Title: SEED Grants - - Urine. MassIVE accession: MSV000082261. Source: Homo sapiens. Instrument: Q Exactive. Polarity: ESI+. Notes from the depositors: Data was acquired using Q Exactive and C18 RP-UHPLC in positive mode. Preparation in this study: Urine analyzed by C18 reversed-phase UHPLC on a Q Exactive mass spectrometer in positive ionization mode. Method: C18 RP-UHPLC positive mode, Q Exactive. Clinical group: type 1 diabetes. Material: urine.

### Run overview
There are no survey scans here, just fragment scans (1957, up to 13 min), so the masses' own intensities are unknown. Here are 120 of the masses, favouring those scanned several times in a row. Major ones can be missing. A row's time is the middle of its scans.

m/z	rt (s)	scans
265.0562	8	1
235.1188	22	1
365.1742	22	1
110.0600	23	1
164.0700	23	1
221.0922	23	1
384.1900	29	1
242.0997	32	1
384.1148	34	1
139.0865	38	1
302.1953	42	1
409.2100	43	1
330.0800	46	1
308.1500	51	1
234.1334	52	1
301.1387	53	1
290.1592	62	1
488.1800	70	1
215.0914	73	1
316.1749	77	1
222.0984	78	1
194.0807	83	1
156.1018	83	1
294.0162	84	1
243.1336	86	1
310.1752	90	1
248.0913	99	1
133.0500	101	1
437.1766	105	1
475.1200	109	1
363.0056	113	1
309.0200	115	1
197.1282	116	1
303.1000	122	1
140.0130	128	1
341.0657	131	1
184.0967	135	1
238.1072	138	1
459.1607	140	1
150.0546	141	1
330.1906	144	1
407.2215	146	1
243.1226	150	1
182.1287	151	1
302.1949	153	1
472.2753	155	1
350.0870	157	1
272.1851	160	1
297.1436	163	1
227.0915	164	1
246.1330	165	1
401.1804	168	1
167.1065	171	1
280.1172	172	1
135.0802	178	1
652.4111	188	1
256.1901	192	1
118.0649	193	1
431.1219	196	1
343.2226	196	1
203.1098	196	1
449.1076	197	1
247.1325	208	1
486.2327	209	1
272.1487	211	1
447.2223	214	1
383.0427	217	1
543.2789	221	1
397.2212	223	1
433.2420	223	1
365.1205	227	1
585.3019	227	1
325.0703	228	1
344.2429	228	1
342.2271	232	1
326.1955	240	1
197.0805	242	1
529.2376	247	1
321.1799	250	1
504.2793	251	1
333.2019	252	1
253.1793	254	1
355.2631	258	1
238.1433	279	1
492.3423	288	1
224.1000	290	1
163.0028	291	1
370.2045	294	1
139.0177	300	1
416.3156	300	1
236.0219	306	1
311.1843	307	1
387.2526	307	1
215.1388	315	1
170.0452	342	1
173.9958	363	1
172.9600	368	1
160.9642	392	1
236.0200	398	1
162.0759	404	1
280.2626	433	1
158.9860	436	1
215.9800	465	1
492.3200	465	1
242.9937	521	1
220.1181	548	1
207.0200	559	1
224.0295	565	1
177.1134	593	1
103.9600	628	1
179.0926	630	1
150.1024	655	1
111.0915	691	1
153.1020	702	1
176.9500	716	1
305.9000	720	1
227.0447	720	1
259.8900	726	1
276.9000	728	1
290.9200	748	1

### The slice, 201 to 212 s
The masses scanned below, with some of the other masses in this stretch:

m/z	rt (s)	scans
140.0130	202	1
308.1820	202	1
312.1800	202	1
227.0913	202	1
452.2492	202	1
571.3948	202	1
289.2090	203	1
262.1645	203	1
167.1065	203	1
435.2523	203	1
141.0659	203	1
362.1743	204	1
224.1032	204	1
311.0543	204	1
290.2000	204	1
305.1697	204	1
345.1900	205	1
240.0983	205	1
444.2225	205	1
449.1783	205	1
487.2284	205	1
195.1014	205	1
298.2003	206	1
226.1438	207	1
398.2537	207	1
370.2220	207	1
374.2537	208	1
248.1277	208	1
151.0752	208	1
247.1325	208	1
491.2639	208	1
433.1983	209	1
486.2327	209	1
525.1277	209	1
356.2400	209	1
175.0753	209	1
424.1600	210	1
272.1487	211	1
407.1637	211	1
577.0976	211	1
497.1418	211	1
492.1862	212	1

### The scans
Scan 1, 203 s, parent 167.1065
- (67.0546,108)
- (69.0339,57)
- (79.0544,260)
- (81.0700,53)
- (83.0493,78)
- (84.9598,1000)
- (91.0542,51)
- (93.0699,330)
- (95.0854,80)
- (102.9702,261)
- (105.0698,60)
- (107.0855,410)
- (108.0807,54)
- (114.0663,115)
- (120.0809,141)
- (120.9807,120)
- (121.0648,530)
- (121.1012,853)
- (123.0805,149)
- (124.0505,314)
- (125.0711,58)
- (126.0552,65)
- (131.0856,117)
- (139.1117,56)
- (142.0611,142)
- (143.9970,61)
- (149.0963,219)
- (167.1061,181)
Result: Mass differences fit H2O to 149.0963, CH2O2 to 121.1012, C2H6O to 121.0648, C2H4O2 to 107.0855. Low-mass fragments fit 124.0505 C5H6N3O+, 121.1012 C9H13+, 121.0648 C8H9O+, 107.0855 C8H11+, 93.0699 C7H9+.

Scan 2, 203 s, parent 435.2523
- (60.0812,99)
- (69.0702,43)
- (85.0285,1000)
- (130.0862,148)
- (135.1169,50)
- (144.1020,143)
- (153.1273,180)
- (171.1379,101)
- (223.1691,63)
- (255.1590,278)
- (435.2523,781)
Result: Ranked ion formulas (unconfirmed): C20H39N2O6S+, score 0.61. The first would be C20H38N2O6S as [M+H]+. Under C20H39N2O6S+: fragment formulas: 255.1590 C14H23O4+, 153.1273 C10H17O+, 85.0285 C4H5O2+.

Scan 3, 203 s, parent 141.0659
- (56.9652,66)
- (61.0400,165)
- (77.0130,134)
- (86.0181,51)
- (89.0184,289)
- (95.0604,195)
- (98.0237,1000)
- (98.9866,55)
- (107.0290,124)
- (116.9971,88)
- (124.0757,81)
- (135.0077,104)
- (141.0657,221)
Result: Mass differences fit CH2O2 to 95.0604. Fragment formulas: 98.0237 C4H4NO2+, 95.0604 C5H7N2+, 77.0130 C4HN2+. Likely formula C6H8N2O2 ([M+H]+, ion C6H9N2O2+).

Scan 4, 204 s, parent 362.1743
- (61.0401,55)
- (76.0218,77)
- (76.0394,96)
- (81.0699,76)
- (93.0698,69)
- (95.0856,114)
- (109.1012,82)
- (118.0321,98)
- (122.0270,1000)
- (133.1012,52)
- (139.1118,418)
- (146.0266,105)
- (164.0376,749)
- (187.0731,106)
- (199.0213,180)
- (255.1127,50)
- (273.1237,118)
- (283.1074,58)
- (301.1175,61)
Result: Low-mass fragments fit 139.1118 C9H15O+, 109.1012 C8H13+, 95.0856 C7H11+, 81.0699 C6H9+, 76.0394 C2H6NO2+. Ranked ion formulas (unconfirmed): C15H28N3O5S+, score 0.35.

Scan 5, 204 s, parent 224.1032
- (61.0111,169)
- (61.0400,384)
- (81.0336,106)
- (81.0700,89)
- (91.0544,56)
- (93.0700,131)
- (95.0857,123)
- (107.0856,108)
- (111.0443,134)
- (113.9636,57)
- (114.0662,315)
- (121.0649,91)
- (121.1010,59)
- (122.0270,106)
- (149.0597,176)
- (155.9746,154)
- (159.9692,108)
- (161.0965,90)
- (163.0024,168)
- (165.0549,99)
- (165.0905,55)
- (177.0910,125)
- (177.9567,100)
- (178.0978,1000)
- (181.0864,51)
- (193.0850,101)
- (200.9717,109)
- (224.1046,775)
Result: Mass differences fit CH2O2 to 178.0978. Ranked ion formulas (unconfirmed): C10H14N3O3+, score 0.75. The first would be C10H13N3O3 as [M+H]+. Under C10H14N3O3+: fragments: 178.0978 C9H12N3O+, 149.0597 C9H9O2+, 114.0662 C4H8N3O+, 111.0443 C6H7O2+, 95.0857 C7H11+, 93.0700 C7H9+.

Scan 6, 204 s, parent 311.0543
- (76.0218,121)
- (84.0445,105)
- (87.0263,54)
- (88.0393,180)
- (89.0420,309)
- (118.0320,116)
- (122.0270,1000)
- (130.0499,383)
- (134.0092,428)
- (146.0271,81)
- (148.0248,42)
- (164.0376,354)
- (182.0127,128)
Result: Mass differences fit C5H7NO3 to 182.0127. Fragment formulas: 134.0092 C4H8NS2+, 122.0270 C3H8NO2S+. [M+H]+ of C10H18N2O3S3; best candidate, uncertain: CSCCCNC(=S)SCC(NC(C)=O)C(=O)O. Class: Carboxylic acids and derivatives.
Ranked candidates for C10H18N2O3S3 [M+H]+:
  CSCCCNC(=S)SCC(NC(C)=O)C(=O)O: 64%
  other: 36%

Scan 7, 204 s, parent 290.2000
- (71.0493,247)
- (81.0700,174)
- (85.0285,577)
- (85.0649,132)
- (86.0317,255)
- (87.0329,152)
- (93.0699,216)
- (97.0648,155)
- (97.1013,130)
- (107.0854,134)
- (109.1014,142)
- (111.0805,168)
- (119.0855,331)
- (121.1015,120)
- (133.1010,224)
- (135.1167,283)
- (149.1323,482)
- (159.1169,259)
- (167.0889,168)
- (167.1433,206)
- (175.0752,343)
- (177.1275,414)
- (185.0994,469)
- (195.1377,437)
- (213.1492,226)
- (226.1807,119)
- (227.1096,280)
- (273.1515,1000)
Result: Low-mass fragments fit 167.1433 C11H19O+, 111.0805 C7H11O+, 85.0285 C4H5O2+, 81.0700 C6H9+, 71.0493 C4H7O+.

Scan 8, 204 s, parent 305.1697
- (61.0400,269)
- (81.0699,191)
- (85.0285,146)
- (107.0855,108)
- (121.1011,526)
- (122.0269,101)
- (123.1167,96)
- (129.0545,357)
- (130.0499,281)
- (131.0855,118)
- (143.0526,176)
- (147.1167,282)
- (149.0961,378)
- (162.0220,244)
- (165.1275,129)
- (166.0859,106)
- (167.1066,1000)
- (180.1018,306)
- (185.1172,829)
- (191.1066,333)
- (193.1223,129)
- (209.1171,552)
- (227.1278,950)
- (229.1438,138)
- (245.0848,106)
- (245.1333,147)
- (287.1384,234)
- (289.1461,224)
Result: Low-mass fragments fit 149.0961 C10H13O+, 147.1167 C11H15+, 130.0499 C5H8NO3+, 129.0545 C6H9O3+, 121.1011 C9H13+. Ranked ion formulas (unconfirmed): C13H25N2O6+, score 0.33.

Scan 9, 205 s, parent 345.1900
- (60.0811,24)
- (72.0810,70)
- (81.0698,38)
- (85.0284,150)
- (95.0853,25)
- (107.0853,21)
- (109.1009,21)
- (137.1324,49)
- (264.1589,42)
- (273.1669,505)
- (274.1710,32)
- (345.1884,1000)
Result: Tentative composition C15H30NaO7+. This ion alone may not settle the call.

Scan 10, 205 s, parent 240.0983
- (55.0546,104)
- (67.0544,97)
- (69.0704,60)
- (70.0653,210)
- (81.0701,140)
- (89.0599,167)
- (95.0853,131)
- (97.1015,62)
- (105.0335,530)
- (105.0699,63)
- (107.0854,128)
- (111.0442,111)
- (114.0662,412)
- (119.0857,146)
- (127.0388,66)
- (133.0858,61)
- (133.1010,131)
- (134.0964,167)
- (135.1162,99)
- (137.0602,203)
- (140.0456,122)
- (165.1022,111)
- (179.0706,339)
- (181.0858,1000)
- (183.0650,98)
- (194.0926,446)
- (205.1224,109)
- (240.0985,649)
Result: Mass differences fit CH2O2 to 194.0926. Tentative composition C10H14N3O4+. The call may need more than this one scan.

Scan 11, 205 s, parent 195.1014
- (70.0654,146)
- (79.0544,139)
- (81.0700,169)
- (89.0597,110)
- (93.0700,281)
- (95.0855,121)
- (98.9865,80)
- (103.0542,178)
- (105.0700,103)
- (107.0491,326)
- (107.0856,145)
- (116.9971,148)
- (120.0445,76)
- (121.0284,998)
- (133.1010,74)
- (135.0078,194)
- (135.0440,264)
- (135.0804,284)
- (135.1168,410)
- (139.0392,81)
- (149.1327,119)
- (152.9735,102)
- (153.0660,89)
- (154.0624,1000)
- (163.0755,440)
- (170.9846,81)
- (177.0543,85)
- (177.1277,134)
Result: Mass differences fit CH4O to 163.0755, C2H4O2 to 135.0804. Low-mass fragments fit 135.1168 C10H15+, 135.0804 C9H11O+, 107.0491 C7H7O+, 103.0542 C8H7+, 93.0700 C7H9+.

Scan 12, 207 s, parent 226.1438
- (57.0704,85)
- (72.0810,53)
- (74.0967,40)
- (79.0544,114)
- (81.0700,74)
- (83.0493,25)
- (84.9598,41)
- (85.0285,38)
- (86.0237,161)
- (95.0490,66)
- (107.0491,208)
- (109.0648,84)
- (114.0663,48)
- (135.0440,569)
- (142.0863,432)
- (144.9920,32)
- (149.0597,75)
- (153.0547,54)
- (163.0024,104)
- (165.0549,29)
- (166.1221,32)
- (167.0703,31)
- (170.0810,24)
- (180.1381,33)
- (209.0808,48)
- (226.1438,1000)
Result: Peaks explained: 142.0863 C7H12NO2+, 107.0491 C7H7O+. Composition C12H20NO3+; not identified further.

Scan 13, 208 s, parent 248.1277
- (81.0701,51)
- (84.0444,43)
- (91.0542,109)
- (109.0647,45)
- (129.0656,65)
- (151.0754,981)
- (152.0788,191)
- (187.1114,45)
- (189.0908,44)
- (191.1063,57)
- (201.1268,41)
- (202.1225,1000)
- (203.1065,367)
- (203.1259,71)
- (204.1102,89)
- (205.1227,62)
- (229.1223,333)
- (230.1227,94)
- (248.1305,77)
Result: Mass differences fit CH3NO to 203.1065, CH2O2 to 202.1225. Tentative composition C14H18NO3+.

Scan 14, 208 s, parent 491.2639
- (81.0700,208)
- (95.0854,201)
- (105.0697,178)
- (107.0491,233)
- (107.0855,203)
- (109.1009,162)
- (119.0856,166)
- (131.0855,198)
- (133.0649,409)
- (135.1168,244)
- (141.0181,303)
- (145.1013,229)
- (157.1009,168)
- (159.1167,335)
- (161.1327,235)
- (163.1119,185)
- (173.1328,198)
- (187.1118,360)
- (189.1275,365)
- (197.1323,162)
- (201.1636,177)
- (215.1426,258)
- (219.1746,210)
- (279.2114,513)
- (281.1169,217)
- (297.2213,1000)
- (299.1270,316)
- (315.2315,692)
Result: Mass differences fit C6H8O6 to 315.2315. Ranked ion formulas (unconfirmed): C27H39O8+, score 0.83. Under C27H39O8+: peaks explained: 315.2315 C21H31O2+, 297.2213 C21H29O+.

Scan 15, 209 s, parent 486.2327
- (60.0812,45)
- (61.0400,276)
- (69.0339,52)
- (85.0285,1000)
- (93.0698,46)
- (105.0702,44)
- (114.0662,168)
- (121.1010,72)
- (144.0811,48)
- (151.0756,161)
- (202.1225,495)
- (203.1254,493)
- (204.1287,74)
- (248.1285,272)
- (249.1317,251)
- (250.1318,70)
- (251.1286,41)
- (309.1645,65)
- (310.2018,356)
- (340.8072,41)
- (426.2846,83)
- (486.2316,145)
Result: Mass differences fit C6H8O6 to 310.2018. Tentative composition C23H36NO10+. This scan alone may not settle the call.

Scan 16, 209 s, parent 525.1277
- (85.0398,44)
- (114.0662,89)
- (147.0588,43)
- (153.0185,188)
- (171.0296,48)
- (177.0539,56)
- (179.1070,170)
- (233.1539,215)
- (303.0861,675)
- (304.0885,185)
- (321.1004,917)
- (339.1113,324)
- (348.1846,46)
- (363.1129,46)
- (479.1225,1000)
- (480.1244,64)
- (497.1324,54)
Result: Mass differences fit CH2O2 to 479.1225. Low-mass fragments fit 114.0662 C4H8N3O+. Ranked ion formulas (unconfirmed): C29H21N2O8+, score 0.45; C21H25N4O10S+, score 0.15.

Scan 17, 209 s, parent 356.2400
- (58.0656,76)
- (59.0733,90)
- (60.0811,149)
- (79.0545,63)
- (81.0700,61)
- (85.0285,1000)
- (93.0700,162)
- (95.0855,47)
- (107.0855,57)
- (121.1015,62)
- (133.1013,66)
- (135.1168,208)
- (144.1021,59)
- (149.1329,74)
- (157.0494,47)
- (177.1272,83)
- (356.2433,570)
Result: Assigned product ions: 177.1272 C12H17O+, 135.1168 C10H15+, 93.0700 C7H9+, 85.0285 C4H5O2+, 60.0811 C3H10N+, 58.0656 C3H8N+. Tentative composition C19H34NO5+.

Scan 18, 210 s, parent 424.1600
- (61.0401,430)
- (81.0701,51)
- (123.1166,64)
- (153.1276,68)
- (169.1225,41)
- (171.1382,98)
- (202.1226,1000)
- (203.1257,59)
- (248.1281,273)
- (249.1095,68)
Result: Mass differences fit C6H8O6 to 248.1281. Assigned product ions: 248.1281 C14H18NO3+, 202.1226 C13H16NO+, 171.1382 C10H19O2+, 153.1276 C10H17O+. Tentative composition C20H26NO9+.

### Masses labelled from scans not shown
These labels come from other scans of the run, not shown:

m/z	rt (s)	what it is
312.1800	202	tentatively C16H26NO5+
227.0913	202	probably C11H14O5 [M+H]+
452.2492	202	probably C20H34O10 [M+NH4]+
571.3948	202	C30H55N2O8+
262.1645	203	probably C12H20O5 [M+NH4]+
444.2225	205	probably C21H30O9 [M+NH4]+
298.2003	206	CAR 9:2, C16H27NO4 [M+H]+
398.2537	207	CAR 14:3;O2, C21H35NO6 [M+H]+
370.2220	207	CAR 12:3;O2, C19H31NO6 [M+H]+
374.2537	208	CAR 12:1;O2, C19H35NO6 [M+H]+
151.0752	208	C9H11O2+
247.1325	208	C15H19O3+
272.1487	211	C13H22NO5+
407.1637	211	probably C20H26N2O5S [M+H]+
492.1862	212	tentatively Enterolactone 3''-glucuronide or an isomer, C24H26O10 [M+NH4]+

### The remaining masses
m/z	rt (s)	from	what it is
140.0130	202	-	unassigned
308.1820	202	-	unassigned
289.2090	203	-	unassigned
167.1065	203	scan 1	unassigned
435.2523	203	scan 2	unassigned
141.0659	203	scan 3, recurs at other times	probably C6H8N2O2 [M+H]+ (perhaps background, or a peak's tail)
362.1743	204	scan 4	unassigned
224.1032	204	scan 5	unassigned
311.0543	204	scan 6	tentatively CSCCCNC(=S)SCC(NC(C)=O)C(=O)O, C10H18N2O3S3 [M+H]+
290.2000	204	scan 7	unassigned
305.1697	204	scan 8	unassigned
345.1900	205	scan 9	tentatively C15H30NaO7+
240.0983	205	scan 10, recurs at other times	tentatively C10H14N3O4+ (perhaps background, or a peak's tail)
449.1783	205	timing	probably [M+Na]+ of the molecule that gives 444.2225 (C21H30O9)
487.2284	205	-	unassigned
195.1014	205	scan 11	unassigned
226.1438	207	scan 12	C12H20NO3+
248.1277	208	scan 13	tentatively C14H18NO3+
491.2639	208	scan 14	unassigned
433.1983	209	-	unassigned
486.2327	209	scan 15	tentatively C23H36NO10+
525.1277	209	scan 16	unassigned
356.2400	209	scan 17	tentatively C19H34NO5+
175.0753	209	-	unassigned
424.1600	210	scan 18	tentatively C20H26NO9+
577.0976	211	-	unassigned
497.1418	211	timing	probably [M+Na]+ of the molecule that gives 492.1862 (tentatively Enterolactone 3''-glucuronide or an isomer)

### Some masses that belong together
- At 205 s, 2 masses probably come from one molecule, C21H30O9: 444.2225 [M+NH4]+ and 449.1783 [M+Na]+.
- At 212 s, 2 masses probably come from one molecule, tentatively Enterolactone 3''-glucuronide or an isomer (C24H26O10): 492.1862 [M+NH4]+ and 497.1418 [M+Na]+.